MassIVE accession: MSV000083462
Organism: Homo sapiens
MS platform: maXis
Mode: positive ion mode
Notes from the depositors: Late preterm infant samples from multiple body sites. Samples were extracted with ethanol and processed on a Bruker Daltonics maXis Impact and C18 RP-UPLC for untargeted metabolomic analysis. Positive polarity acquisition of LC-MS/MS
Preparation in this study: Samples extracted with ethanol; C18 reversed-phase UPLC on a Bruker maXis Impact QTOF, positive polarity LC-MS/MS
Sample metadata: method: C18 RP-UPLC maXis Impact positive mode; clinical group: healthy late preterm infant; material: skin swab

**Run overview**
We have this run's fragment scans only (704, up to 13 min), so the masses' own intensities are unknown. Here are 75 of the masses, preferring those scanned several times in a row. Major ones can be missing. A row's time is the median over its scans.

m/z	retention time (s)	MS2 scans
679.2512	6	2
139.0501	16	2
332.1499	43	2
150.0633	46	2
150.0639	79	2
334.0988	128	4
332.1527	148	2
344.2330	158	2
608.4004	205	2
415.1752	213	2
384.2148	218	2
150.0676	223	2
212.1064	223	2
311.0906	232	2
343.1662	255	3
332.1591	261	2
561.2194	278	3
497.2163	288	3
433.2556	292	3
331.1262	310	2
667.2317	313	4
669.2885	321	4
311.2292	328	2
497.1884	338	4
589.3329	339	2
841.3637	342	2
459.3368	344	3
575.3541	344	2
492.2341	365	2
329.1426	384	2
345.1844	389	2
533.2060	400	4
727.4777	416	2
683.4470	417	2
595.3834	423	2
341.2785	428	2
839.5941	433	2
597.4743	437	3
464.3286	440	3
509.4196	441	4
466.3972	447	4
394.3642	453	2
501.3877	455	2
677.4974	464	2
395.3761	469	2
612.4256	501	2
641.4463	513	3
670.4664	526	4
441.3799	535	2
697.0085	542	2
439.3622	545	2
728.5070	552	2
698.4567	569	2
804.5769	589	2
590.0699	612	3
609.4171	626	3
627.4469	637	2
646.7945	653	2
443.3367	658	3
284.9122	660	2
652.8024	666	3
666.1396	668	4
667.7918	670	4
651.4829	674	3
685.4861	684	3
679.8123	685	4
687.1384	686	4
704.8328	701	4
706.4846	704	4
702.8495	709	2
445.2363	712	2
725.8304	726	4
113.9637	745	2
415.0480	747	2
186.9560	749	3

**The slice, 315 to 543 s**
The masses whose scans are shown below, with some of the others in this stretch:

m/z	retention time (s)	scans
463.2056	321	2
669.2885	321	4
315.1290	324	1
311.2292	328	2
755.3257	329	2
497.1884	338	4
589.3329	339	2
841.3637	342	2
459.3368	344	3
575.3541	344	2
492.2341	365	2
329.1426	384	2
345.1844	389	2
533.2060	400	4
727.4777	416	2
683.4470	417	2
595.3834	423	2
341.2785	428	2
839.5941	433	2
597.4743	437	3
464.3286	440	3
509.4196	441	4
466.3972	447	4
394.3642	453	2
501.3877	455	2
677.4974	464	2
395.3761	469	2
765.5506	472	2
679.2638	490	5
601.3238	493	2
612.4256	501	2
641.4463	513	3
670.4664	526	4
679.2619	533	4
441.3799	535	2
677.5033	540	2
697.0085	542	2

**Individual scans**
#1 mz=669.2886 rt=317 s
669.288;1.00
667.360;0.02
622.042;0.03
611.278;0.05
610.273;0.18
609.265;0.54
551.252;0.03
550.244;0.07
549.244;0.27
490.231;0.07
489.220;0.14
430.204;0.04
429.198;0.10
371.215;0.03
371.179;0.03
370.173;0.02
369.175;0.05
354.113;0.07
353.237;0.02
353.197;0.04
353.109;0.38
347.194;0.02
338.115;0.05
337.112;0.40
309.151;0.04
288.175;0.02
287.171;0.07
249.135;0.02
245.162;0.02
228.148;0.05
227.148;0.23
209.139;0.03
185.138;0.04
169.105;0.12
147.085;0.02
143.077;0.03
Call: Neutral losses: C2H4O2 to 609.265, C6H12O6 to 489.220.

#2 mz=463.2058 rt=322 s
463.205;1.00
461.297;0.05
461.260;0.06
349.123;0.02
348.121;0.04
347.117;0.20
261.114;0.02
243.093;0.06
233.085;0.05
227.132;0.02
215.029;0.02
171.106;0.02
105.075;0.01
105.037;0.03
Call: Not annotated.

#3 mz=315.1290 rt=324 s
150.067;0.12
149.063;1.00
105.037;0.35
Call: Formula candidates: C16H19N4OS+ 0.31.

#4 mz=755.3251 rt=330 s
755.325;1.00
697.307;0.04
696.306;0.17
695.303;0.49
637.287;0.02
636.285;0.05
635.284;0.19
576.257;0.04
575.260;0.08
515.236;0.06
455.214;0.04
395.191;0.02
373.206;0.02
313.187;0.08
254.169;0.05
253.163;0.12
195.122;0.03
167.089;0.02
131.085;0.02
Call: Neutral losses: C2H4O2 to 695.303, C6H12O6 to 575.260.

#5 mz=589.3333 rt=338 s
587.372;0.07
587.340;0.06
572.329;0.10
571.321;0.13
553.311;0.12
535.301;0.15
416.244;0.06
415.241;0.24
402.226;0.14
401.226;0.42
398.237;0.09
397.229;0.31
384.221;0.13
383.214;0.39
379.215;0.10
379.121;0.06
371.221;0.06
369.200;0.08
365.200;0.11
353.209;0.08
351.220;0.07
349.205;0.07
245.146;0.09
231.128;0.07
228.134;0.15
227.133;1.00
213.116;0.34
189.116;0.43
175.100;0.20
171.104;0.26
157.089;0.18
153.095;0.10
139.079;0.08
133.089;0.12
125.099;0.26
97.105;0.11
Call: Neutral losses: H2O to 571.321, 2 H2O to 553.311, 3 H2O to 535.301.

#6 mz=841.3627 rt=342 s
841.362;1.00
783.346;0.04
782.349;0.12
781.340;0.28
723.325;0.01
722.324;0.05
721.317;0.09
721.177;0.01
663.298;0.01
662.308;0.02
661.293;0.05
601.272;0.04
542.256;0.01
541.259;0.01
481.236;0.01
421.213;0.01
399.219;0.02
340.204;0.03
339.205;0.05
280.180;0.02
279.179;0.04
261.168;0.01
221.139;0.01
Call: Neutral losses: C2H4O2 to 781.340, C6H12O6 to 661.293.

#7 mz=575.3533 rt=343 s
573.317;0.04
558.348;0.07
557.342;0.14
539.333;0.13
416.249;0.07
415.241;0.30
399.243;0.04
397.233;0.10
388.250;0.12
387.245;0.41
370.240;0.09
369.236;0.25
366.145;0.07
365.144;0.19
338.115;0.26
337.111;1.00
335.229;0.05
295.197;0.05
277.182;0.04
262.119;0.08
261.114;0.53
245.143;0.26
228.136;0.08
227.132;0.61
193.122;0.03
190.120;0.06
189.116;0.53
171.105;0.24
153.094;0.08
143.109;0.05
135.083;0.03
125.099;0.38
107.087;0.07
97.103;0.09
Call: Neutral losses: H2O to 557.342, 2 H2O to 539.333. Low-mass fragments fit 107.087 C8H11+, 97.103 C7H13+. Formula candidates: C32H51N2O5S+ 0.19.

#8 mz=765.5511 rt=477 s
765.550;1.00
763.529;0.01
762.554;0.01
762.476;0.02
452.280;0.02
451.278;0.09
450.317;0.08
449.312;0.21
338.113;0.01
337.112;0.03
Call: Ion formula probably C42H79NaO8P+. This ion alone may not settle the call.

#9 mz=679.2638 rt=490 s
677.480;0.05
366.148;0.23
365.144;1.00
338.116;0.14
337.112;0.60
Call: Formula candidates: C33H43O15+ 0.32.

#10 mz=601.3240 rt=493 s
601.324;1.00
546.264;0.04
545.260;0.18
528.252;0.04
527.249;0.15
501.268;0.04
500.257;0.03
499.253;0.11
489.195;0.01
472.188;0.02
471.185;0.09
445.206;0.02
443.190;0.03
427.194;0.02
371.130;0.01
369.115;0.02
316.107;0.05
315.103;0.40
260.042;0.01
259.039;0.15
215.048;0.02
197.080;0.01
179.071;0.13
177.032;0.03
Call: Neutral losses: C4H8 to 545.260. Formula candidates: C30H49O12+ 0.33.

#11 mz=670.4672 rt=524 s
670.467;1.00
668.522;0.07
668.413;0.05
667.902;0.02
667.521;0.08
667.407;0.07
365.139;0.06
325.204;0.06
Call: Ion formula probably C38H65NNaO7+. This ion alone may not settle the call.

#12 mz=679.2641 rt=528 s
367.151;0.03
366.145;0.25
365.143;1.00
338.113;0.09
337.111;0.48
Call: Formula candidates: C33H43O15+ 0.24.

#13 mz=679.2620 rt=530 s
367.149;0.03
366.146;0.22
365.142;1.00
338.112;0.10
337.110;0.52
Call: Formula candidates: C33H43O15+ 0.29.

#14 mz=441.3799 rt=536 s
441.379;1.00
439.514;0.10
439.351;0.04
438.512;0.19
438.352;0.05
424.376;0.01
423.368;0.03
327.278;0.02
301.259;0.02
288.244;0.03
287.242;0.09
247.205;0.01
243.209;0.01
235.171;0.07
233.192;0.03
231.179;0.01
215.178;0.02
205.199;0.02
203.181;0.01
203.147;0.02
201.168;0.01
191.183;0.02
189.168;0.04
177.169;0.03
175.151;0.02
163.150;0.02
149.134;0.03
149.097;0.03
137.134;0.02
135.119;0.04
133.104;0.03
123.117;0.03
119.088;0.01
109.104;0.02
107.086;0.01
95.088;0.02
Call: Neutral losses: H2O to 423.368. Low-mass fragments fit 163.150 C12H19+, 149.134 C11H17+, 137.134 C10H17+, 135.119 C10H15+, 107.086 C8H11+, 95.088 C7H11+.

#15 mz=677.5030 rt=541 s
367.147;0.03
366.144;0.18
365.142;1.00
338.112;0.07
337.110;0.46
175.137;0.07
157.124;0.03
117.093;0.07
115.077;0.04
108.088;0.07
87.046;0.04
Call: Ion formula probably C37H70N2NaO7+. A better scan would help confirm this.

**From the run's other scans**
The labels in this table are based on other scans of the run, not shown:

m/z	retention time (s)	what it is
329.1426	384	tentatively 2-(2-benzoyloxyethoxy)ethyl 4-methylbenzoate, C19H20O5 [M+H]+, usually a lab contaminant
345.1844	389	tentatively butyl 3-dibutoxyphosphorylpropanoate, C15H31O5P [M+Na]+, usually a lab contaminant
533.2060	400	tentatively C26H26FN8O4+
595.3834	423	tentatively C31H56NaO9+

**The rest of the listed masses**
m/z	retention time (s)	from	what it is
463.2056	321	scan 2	unknown
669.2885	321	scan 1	unknown
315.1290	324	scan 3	unknown
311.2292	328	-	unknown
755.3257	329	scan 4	unknown
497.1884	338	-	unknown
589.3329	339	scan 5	unknown
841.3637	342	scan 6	unknown
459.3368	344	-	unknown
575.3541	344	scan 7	unknown
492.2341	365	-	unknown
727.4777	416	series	probably an ethoxylated polymer, one of a series 44.026 Da apart in neutral mass
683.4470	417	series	probably an ethoxylated polymer, one of a series 44.026 Da apart in neutral mass
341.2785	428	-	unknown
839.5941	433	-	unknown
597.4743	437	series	probably an ethoxylated polymer, one of a series 44.026 Da apart in neutral mass
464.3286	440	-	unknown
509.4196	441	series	probably an ethoxylated polymer, one of a series 44.026 Da apart in neutral mass
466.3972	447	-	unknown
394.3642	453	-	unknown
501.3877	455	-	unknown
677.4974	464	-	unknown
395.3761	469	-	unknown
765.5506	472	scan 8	tentatively C42H79NaO8P+
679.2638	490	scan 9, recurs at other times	unknown (perhaps background, or a peak's tail)
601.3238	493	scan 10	unknown
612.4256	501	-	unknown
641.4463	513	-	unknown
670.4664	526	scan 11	tentatively C38H65NNaO7+
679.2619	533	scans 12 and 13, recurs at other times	unknown (perhaps background, or a peak's tail)
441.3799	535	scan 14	unknown
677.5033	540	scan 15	tentatively C37H70N2NaO7+
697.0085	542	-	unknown